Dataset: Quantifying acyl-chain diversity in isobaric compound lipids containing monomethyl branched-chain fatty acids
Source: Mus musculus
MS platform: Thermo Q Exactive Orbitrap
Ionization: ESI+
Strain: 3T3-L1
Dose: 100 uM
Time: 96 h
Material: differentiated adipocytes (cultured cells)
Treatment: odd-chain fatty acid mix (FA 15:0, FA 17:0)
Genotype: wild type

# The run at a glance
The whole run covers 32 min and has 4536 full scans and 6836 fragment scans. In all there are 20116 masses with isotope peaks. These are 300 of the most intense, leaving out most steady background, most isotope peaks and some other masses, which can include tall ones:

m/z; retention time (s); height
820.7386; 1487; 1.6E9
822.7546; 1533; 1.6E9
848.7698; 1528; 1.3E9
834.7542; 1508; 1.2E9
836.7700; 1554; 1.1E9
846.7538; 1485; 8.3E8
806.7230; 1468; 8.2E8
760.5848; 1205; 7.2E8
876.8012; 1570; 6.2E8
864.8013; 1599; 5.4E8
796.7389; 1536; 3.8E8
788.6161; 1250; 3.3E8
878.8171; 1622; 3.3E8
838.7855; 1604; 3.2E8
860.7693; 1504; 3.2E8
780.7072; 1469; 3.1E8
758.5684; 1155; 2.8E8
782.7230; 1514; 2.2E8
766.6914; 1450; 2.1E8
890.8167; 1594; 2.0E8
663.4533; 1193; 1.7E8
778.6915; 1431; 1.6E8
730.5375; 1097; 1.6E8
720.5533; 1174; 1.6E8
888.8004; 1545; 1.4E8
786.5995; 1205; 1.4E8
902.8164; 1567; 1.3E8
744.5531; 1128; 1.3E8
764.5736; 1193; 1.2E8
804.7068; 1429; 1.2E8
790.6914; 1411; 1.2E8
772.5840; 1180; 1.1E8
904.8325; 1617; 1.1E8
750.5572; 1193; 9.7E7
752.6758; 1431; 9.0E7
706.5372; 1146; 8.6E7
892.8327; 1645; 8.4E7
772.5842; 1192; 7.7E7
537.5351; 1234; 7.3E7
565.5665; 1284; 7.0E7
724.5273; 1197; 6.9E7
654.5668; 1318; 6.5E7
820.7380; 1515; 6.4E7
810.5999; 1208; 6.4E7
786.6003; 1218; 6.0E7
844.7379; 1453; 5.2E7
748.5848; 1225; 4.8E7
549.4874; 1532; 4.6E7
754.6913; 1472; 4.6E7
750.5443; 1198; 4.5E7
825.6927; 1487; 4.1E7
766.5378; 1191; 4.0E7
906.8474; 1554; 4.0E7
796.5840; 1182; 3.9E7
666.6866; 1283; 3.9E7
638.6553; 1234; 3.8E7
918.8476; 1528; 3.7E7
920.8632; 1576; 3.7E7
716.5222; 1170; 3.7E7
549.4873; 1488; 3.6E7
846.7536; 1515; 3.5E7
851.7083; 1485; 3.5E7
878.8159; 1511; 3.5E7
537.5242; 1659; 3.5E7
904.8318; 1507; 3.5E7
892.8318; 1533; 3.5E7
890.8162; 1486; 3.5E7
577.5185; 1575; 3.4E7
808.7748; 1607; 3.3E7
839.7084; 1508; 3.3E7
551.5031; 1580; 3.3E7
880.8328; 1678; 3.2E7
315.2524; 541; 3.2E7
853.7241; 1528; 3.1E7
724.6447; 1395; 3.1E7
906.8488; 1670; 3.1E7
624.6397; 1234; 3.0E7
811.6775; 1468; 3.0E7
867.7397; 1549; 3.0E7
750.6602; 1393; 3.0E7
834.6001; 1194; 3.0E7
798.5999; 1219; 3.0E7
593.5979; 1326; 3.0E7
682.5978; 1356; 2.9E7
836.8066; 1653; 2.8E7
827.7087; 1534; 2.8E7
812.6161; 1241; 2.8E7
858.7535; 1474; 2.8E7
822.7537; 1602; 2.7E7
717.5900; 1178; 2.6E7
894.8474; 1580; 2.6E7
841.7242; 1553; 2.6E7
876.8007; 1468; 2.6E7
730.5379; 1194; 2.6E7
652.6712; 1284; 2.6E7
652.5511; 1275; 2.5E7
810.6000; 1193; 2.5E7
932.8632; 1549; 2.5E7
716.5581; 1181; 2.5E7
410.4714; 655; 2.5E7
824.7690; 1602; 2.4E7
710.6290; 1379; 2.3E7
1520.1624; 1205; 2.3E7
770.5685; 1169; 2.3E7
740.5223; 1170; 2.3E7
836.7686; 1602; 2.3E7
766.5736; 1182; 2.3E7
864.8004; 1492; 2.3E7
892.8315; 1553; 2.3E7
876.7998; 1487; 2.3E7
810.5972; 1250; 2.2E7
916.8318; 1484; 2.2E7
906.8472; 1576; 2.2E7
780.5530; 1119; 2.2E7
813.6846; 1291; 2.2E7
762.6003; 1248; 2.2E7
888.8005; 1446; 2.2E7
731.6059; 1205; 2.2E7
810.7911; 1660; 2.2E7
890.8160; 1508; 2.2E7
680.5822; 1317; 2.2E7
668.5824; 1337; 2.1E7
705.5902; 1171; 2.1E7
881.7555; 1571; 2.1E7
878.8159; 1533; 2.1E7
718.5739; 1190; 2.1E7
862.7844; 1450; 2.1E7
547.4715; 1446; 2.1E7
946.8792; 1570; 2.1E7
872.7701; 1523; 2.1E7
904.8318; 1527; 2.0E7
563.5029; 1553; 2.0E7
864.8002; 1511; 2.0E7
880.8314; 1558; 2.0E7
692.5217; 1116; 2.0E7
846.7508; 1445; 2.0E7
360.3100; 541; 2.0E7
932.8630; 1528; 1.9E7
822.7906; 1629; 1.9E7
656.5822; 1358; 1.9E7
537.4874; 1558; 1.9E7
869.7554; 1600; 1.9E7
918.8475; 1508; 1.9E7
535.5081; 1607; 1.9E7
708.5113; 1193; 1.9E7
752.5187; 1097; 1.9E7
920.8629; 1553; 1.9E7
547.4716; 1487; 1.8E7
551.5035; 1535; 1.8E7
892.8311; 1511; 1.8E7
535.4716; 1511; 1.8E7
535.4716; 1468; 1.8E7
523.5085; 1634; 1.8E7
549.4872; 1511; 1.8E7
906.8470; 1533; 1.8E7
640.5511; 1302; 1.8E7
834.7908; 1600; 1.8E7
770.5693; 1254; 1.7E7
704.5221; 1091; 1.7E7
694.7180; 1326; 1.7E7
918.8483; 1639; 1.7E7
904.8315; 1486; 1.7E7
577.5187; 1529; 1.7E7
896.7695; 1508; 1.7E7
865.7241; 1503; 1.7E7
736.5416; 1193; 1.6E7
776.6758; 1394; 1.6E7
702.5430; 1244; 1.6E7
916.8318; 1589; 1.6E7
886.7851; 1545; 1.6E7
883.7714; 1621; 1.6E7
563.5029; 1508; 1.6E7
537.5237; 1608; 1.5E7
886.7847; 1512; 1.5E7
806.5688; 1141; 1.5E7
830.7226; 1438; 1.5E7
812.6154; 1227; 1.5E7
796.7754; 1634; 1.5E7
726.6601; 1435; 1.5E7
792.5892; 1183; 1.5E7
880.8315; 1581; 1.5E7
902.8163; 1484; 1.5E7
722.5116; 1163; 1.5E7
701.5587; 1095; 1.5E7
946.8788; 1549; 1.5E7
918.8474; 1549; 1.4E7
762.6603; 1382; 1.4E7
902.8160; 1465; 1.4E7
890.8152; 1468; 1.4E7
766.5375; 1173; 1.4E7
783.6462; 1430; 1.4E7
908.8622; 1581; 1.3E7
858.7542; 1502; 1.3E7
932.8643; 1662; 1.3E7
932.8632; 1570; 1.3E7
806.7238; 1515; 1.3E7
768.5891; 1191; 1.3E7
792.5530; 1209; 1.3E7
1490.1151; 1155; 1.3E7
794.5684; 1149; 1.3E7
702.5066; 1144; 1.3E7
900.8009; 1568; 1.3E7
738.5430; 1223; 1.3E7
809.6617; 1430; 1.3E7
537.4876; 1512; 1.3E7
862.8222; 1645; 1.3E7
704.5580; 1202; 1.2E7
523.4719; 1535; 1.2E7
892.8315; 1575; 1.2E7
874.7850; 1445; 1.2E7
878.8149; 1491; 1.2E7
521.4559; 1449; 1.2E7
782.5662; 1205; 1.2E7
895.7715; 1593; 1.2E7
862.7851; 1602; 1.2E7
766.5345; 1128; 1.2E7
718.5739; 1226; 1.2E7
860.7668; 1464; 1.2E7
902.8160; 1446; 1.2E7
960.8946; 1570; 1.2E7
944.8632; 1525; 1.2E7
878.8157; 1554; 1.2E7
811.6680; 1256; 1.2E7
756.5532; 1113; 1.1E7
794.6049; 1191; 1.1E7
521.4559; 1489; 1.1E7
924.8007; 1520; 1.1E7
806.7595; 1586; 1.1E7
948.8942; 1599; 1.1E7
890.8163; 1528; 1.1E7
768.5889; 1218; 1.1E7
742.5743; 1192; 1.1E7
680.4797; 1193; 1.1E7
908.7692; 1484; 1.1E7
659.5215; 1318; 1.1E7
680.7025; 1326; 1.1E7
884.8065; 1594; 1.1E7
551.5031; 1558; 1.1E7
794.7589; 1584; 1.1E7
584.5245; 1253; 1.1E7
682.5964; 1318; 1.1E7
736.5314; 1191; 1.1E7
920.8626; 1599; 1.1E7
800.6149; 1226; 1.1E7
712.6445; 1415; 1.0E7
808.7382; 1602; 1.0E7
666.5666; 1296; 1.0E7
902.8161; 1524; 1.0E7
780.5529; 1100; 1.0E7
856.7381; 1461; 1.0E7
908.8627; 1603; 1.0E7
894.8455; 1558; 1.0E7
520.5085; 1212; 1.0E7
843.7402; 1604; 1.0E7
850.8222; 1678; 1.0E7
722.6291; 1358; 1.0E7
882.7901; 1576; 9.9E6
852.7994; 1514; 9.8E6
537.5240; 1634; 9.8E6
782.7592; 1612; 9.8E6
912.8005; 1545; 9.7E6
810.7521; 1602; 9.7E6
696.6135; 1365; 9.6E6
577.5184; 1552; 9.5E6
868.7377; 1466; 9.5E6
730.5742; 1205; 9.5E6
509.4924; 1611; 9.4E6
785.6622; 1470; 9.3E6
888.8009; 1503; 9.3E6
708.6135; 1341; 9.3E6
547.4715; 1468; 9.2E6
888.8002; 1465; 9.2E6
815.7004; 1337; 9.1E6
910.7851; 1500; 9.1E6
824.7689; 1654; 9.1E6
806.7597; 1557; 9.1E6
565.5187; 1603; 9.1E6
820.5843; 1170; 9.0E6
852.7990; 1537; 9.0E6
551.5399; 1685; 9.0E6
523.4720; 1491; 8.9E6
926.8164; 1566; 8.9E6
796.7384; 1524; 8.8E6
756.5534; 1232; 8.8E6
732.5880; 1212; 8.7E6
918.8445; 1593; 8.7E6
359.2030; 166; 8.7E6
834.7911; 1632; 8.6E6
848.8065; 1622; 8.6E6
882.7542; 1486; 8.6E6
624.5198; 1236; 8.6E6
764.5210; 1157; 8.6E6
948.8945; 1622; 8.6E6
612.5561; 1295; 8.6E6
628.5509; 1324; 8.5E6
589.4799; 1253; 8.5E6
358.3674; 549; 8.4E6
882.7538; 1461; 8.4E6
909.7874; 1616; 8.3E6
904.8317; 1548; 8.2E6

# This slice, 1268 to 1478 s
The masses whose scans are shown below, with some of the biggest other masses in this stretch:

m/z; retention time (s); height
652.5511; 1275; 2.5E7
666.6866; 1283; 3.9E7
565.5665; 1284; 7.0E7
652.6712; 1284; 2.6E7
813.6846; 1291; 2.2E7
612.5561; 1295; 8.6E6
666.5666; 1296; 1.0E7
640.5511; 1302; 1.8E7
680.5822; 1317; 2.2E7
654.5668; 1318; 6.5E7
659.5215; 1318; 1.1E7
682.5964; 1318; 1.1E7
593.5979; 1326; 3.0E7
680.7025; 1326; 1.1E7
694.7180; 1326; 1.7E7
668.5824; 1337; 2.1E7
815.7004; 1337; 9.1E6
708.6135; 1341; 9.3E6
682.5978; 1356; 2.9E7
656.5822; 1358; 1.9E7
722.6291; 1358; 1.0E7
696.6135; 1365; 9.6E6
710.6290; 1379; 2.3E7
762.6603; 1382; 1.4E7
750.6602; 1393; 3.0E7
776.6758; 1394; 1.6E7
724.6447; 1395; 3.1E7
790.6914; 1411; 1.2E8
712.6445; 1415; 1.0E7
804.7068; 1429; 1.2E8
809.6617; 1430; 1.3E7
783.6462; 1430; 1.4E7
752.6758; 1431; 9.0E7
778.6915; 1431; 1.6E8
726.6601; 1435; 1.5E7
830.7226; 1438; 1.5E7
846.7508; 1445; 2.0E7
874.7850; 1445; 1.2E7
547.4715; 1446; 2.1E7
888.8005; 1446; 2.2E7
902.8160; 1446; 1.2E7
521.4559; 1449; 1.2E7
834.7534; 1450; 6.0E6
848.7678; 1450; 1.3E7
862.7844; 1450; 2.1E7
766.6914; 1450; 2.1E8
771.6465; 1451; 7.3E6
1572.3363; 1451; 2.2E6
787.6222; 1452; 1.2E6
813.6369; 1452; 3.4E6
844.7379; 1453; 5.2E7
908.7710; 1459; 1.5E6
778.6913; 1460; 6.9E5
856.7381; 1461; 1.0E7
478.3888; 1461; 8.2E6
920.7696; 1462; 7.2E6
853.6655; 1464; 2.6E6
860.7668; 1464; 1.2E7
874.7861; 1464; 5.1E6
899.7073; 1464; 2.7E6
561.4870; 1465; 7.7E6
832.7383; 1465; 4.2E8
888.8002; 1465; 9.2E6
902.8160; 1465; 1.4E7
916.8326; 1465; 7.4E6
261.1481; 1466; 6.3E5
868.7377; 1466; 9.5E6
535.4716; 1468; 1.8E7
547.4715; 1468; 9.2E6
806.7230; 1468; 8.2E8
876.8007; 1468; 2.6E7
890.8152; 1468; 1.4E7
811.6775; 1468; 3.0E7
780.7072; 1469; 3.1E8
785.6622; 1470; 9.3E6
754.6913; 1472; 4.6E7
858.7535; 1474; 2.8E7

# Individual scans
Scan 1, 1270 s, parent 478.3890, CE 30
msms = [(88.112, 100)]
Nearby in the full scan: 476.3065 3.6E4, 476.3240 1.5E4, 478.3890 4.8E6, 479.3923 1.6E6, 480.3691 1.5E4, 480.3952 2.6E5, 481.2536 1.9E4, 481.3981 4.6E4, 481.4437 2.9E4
Best ion formula, uncertain: C29H52NO4+. (p = 0.81).
Fragment ions:
88.112 C5H14N+

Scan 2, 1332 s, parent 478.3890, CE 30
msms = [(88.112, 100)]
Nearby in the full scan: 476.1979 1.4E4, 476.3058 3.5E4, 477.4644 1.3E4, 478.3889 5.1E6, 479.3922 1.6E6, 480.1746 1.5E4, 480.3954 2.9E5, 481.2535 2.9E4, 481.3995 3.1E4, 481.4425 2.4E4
Best ion formula, uncertain: C29H52NO4+. (p = 0.81).
Fragment ions:
88.112 C5H14N+

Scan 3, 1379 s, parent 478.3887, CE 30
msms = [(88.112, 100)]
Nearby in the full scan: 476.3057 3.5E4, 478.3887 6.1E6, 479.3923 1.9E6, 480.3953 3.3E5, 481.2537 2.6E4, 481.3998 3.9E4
Best ion formula, uncertain: C29H52NO4+. (p = 0.81).
Fragment ions:
88.112 C5H14N+

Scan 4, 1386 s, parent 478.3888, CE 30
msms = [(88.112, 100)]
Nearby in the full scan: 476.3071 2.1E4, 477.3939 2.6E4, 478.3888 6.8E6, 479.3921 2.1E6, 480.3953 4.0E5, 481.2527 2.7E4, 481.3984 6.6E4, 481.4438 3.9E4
Best ion formula, uncertain: C29H52NO4+. (p = 0.81).
Fragment ions:
88.112 C5H14N+

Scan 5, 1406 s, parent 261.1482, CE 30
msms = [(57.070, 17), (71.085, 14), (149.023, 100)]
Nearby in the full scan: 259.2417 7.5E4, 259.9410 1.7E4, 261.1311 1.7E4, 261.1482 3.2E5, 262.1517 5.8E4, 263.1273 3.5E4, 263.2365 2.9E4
Ion formula C16H21O3+; adduct and structure open. (p = 1.00). Class: Benzene and substituted derivatives.
Fragment ions:
57.070 C4H9+
71.085 C5H11+
149.023 C8H5O3+

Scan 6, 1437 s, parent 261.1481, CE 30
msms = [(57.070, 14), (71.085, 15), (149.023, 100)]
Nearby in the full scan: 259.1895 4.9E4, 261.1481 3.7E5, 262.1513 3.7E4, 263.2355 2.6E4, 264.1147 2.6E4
Ion formula C16H21O3+; adduct and structure open. (p = 1.00). Class: Benzene and substituted derivatives.
Fragment ions:
57.070 C4H9+
71.085 C5H11+
149.023 C8H5O3+

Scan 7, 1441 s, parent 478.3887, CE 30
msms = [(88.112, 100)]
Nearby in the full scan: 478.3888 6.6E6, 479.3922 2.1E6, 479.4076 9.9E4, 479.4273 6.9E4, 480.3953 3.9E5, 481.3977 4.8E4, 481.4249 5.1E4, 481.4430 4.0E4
Best ion formula, uncertain: C29H52NO4+. (p = 0.81).
Fragment ions:
88.112 C5H14N+

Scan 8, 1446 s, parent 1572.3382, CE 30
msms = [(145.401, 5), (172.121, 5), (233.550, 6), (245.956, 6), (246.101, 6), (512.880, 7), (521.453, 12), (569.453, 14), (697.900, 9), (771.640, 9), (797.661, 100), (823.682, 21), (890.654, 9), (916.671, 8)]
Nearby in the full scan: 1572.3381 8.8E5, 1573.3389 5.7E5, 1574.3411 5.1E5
Ion formula C98H180NaO12+; adduct and structure open. Another ion of the same compound would help confirm this. Some main peaks are unassigned, so the spectrum may be mixed.

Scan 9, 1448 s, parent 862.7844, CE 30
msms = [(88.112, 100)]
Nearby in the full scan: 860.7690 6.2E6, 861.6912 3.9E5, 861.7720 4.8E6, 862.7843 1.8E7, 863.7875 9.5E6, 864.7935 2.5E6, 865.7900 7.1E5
Best ion formula, uncertain: C54H104NO6+. (p = 0.83)

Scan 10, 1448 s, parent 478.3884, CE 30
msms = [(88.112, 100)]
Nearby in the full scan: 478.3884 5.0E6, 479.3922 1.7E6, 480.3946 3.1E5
Best ion formula, uncertain: C29H52NO4+. (p = 0.88). Class: Steroids and steroid derivatives. This scan alone may not settle the call.
Fragment ions:
88.112 C5H14N+

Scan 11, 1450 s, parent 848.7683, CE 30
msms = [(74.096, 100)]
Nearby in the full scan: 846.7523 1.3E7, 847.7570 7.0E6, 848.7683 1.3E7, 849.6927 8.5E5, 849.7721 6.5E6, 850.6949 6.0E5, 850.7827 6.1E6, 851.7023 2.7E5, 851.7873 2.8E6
Ion formula C53H102NO6+; adduct and structure open. (p = 0.95) Class: Glycerolipids.

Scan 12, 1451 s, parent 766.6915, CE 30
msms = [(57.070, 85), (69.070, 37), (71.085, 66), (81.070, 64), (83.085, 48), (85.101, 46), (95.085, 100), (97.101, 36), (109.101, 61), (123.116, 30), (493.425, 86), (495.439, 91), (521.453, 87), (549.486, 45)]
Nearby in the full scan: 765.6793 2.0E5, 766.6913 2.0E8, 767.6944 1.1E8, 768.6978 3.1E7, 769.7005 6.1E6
Lipid: TG 44:1 (C47H88O6, [M+NH4]+).
Fragment ions:
57.070 C4H9+
69.070 C5H9+
71.085 C5H11+
81.070 C6H9+
83.085 C6H11+
85.101 C6H13+
95.085 C7H11+
97.101 C7H13+
109.101 C8H13+
123.116 C9H15+
493.425 C31H57O4+
495.439 C31H59O4+
521.453 C33H61O4+
549.486 C35H65O4+

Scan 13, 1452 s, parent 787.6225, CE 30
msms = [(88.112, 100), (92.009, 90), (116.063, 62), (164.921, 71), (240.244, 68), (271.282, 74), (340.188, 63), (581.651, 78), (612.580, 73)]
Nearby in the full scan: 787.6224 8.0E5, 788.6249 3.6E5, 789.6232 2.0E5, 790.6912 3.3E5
Comes out with scan 12, and together they fit one molecule, C47H88O6, as [M+NH4]+ there and [M+K]+ here. The ion is then C47H88KO6+.

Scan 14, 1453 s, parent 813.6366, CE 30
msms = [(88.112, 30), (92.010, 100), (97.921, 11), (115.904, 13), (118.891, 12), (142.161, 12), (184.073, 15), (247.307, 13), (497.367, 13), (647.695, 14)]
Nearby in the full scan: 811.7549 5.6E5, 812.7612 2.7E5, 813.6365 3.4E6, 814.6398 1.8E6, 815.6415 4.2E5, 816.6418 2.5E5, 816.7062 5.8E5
Best ion formula, uncertain: C49H90KO6+. Another ion of the same compound would help confirm this. Some main peaks are unassigned, so the spectrum may be mixed.

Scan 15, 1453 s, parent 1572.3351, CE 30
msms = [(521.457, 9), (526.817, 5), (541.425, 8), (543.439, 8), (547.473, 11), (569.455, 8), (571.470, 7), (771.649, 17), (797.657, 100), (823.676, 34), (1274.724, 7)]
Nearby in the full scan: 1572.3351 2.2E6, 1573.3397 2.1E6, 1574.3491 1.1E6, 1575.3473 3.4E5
Ion formula C98H180NaO12+; adduct and structure open. Another ion of the same compound would help confirm this. Some main peaks are unassigned, so the spectrum may be mixed.

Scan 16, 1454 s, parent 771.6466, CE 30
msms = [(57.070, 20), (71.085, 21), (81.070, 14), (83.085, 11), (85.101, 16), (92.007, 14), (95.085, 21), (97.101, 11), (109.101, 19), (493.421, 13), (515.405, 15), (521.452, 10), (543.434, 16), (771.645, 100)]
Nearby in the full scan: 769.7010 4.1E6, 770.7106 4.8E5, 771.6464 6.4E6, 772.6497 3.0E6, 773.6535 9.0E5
Comes out with scan 12, and together they fit one molecule, C47H88O6, as [M+NH4]+ there and [M+Na]+ here. So this ion is probably C47H88NaO6+.
Fragment ions:
57.070 C4H9+
71.085 C5H11+
81.070 C6H9+
83.085 C6H11+
85.101 C6H13+
95.085 C7H11+
97.101 C7H13+
109.101 C8H13+
493.421 C29H58NaO4+
515.405 C31H56NaO4+
521.452 C31H62NaO4+
771.645 C47H88NaO6+ (precursor)

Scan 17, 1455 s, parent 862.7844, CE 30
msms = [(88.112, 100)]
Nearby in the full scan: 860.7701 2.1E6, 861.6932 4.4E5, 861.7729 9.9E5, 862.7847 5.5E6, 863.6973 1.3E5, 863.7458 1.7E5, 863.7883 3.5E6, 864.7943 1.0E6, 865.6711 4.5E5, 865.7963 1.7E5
Best ion formula, uncertain: C54H104NO6+. (p = 0.83)

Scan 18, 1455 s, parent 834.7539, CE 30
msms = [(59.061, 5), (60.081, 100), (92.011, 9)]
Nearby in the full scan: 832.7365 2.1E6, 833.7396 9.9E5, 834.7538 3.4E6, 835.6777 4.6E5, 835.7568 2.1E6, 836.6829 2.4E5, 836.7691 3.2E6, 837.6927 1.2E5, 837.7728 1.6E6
Best ion formula, uncertain: C52H100NO6+. (p = 0.67)

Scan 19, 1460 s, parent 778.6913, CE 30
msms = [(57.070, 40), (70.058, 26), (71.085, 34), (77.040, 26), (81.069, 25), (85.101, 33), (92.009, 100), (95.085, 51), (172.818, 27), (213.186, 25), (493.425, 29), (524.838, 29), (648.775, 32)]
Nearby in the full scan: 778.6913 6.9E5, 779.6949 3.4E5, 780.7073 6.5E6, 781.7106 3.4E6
Best ion formula, uncertain: C48H92NO6+. Some main peaks are unassigned, so the spectrum may be mixed.

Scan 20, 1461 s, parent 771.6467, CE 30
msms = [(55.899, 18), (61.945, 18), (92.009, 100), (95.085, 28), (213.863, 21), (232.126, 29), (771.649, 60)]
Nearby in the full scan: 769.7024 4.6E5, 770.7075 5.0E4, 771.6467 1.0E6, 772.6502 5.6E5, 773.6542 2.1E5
Elutes with scan 12, and the two masses fit one molecule, C47H88O6, as [M+NH4]+ there and [M+Na]+ here. So this ion is probably C47H88NaO6+.

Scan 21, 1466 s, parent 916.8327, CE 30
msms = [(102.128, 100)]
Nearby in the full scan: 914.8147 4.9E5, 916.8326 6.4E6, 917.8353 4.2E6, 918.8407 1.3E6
Ion formula C58H110NO6+; adduct and structure open. (p = 0.91) Class: Glycerolipids.

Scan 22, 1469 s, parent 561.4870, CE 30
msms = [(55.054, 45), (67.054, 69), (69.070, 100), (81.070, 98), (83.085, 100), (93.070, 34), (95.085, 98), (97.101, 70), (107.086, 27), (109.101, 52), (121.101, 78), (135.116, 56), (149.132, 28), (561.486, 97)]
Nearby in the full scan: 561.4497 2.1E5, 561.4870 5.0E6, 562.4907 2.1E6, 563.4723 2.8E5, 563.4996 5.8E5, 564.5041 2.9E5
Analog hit: DG 34:1 | [M+H-H2O]+ | delta -16.0313 | -CH4. Ion formula C36H65O4+. The link is tentative.
Fragment ions:
55.054 C4H7+
67.054 C5H7+
69.070 C5H9+
81.070 C6H9+
83.085 C6H11+
93.070 C7H9+
95.085 C7H11+
97.101 C7H13+
107.086 C8H11+
109.101 C8H13+
121.101 C9H13+
135.116 C10H15+
149.132 C11H17+
561.486 C36H65O4+ (precursor)

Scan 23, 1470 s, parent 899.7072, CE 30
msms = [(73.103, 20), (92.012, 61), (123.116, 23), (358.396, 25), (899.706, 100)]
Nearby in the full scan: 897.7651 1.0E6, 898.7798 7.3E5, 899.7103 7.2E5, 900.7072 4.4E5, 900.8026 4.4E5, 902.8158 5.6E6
Ion formula C57H96NaO6+; adduct and structure open. This scan alone may not settle the call.

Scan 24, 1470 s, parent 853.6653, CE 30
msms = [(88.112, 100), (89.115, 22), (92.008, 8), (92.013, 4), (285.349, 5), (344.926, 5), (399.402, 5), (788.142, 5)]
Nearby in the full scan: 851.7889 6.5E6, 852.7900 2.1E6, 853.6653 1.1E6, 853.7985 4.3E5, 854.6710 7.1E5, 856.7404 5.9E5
Best ion formula, uncertain: C52H94KO6+. Another ion of the same compound would help confirm this. Some main peaks are unassigned, so the spectrum may be mixed.

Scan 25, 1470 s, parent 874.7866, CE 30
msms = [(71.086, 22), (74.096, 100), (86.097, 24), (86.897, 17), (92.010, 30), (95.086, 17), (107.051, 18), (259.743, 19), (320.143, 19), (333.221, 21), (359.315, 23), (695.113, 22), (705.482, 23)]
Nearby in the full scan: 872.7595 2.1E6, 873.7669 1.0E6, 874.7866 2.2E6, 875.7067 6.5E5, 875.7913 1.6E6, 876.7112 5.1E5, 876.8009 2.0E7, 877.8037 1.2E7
Best ion formula, uncertain: C55H104NO6+. (p = 0.89).
Fragment ions:
71.086 C5H11+
74.096 C4H12N+
86.097 C5H12N+
95.086 C7H11+
333.221 C24H29O+
359.315 C21H43O4+

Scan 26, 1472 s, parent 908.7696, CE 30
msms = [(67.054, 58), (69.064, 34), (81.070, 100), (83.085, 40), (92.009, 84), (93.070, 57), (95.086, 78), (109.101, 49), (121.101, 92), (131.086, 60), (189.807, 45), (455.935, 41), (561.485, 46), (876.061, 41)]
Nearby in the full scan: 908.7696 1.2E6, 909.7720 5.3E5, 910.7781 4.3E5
Best ion formula, uncertain: C58H102NO6+.
Fragment ions:
67.054 C5H7+
81.070 C6H9+
83.085 C6H11+
93.070 C7H9+
95.086 C7H11+
109.101 C8H13+
121.101 C9H13+
131.086 C10H11+
561.485 C36H65O4+

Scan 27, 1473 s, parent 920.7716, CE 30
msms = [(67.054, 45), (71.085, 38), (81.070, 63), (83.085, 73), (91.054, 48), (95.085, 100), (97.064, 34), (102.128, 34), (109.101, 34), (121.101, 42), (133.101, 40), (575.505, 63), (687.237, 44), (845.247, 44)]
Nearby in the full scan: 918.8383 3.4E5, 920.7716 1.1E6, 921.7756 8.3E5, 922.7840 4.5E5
Best ion formula, uncertain: C59H102NO6+. (p = 0.51).
Fragment ions:
67.054 C5H7+
71.085 C5H11+
81.070 C6H9+
83.085 C6H11+
91.054 C7H7+
95.085 C7H11+
97.064 C6H9O+
109.101 C8H13+
121.101 C9H13+
133.101 C10H13+
575.505 C40H65NO+•

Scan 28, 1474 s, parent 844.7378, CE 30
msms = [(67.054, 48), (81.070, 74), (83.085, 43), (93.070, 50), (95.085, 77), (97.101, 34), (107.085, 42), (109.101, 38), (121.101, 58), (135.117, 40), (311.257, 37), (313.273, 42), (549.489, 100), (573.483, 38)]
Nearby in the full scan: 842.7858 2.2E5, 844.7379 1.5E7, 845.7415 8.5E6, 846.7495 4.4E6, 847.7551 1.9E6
triacylglycerol; TG 50:4; C53H94O6; [M+NH4]+. Only the total of carbons and double bonds is known.
Fragment ions:
67.054 C5H7+
81.070 C6H9+
83.085 C6H11+
93.070 C7H9+
95.085 C7H11+
97.101 C7H13+
107.085 C8H11+
109.101 C8H13+
121.101 C9H13+
135.117 C10H15+
311.257 C19H35O3+
313.273 C19H37O3+

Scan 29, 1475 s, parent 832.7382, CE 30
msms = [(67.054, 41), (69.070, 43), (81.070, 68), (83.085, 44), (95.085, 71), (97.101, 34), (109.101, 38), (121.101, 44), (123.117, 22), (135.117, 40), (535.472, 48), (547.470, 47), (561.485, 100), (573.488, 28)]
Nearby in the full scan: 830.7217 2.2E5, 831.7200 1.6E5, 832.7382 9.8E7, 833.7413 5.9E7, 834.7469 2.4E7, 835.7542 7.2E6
triacylglycerol; TG 49:3; C52H94O6; [M+NH4]+. Only the total of carbons and double bonds is known.
Fragment ions:
67.054 C5H7+
69.070 C5H9+
81.070 C6H9+
83.085 C6H11+
95.085 C7H11+
97.101 C7H13+
109.101 C8H13+
121.101 C9H13+
123.117 C9H15+
135.117 C10H15+
535.472 C34H63O4+
547.470 C35H63O4+
561.485 C36H65O4+
573.488 C37H65O4+

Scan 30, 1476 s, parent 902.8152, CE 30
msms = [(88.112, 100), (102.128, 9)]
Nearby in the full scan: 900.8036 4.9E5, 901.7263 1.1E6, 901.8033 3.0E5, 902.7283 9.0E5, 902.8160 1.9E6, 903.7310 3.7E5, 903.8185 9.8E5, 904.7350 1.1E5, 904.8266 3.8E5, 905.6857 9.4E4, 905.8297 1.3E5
Ion formula C57H108NO6+; adduct and structure open. (p = 0.97) Class: Glycerolipids.

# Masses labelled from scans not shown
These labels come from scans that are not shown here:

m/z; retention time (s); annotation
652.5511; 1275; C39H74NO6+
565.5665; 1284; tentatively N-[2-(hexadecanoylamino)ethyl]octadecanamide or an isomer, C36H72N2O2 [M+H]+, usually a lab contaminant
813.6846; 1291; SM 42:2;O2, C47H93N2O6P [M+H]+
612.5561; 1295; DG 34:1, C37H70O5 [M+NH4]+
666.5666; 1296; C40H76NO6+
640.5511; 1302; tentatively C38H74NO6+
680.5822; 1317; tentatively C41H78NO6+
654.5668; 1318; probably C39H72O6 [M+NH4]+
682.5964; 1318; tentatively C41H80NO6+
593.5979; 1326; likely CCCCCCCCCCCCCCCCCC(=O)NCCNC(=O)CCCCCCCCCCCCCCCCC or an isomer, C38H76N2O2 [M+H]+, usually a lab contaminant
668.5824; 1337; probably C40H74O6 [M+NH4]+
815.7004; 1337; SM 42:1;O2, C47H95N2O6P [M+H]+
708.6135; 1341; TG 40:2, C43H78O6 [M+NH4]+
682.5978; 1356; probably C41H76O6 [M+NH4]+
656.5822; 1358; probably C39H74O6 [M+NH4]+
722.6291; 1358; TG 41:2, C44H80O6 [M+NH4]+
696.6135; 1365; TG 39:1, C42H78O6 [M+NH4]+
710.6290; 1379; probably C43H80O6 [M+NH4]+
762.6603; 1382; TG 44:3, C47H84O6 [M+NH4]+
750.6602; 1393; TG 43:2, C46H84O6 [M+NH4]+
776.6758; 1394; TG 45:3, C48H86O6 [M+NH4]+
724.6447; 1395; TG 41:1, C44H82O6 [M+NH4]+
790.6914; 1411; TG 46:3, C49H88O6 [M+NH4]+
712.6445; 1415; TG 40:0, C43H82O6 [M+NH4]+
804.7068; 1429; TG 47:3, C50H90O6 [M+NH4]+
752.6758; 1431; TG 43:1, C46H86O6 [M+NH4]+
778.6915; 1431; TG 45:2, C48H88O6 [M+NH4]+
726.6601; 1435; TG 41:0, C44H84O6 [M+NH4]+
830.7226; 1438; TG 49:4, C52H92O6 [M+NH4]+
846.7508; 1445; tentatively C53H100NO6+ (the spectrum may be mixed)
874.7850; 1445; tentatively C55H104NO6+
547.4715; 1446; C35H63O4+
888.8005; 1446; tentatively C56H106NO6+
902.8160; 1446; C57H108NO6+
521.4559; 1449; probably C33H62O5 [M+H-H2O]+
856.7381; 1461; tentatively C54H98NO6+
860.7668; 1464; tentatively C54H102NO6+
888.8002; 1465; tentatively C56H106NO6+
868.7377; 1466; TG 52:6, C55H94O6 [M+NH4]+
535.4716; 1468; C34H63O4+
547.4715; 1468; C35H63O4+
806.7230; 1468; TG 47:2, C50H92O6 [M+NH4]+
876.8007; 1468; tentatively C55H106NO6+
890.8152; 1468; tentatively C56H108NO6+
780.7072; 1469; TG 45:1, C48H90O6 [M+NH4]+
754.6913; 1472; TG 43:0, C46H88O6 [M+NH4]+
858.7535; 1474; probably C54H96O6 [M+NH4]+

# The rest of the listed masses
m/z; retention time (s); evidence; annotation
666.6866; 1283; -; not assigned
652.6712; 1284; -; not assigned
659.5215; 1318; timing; probably [M+Na]+ of the molecule that gives 654.5668 (C39H72O6)
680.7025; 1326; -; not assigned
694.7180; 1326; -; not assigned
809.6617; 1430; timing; probably [M+Na]+ of the molecule that gives 804.7068 (TG 47:3)
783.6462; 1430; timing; probably [M+Na]+ of the molecule that gives 778.6915 (TG 45:2)
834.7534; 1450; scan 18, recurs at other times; tentatively C52H100NO6+ (perhaps background, or a peak's tail)
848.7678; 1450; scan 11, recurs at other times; C53H102NO6+ (perhaps background, or a peak's tail)
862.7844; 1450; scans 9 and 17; tentatively C54H104NO6+
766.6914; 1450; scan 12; TG 44:1, C47H88O6 [M+NH4]+
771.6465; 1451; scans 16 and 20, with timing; probably [M+Na]+ of the molecule that gives 766.6914 (TG 44:1)
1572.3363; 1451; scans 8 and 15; probably C98H180NaO12+ (the spectrum may be mixed)
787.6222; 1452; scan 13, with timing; probably [M+K]+ of the molecule that gives 766.6914 (TG 44:1)
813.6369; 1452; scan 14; tentatively C49H90KO6+ (the spectrum may be mixed)
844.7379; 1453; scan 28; TG 50:4, C53H94O6 [M+NH4]+
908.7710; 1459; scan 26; tentatively C58H102NO6+
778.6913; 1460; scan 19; tentatively C48H92NO6+ (the spectrum may be mixed)
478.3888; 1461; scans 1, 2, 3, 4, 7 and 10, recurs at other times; tentatively C29H52NO4+ (perhaps background, or a peak's tail)
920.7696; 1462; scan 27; tentatively C59H102NO6+
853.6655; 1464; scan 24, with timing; probably [M+K]+ of the molecule that gives 832.7383 (TG 49:3)
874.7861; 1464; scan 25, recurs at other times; tentatively C55H104NO6+ (perhaps background, or a peak's tail)
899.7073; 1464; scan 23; probably C57H96NaO6+
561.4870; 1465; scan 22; C36H65O4+
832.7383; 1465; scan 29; TG 49:3, C52H94O6 [M+NH4]+
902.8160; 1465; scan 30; C57H108NO6+
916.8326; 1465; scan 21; C58H110NO6+
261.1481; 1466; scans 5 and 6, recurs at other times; C16H21O3+ (perhaps background, or a peak's tail)
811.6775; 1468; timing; probably [M+Na]+ of the molecule that gives 806.7230 (TG 47:2)
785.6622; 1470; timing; probably [M+Na]+ of the molecule that gives 780.7072 (TG 45:1)

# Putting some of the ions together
- At 1318 s, 2 masses probably come from one molecule, C39H72O6: 654.5668 [M+NH4]+ and 659.5215 [M+Na]+.
- At 1429 s, 2 masses probably come from one molecule, TG 47:3 (C50H90O6): 804.7068 [M+NH4]+ and 809.6617 [M+Na]+.
- At 1431 s, 2 masses probably come from one molecule, TG 45:2 (C48H88O6): 778.6915 [M+NH4]+ and 783.6462 [M+Na]+.
- At 1450 s, 3 masses probably come from one molecule, TG 44:1 (C47H88O6): 766.6914 [M+NH4]+, 771.6465 [M+Na]+ and 787.6222 [M+K]+.
- At 1465 s, 2 masses probably come from one molecule, TG 49:3 (C52H94O6): 832.7383 [M+NH4]+ and 853.6655 [M+K]+.
- At 1468 s, 2 masses probably come from one molecule, TG 47:2 (C50H92O6): 806.7230 [M+NH4]+ and 811.6775 [M+Na]+.
- At 1469 s, 2 masses probably come from one molecule, TG 45:1 (C48H90O6): 780.7072 [M+NH4]+ and 785.6622 [M+Na]+.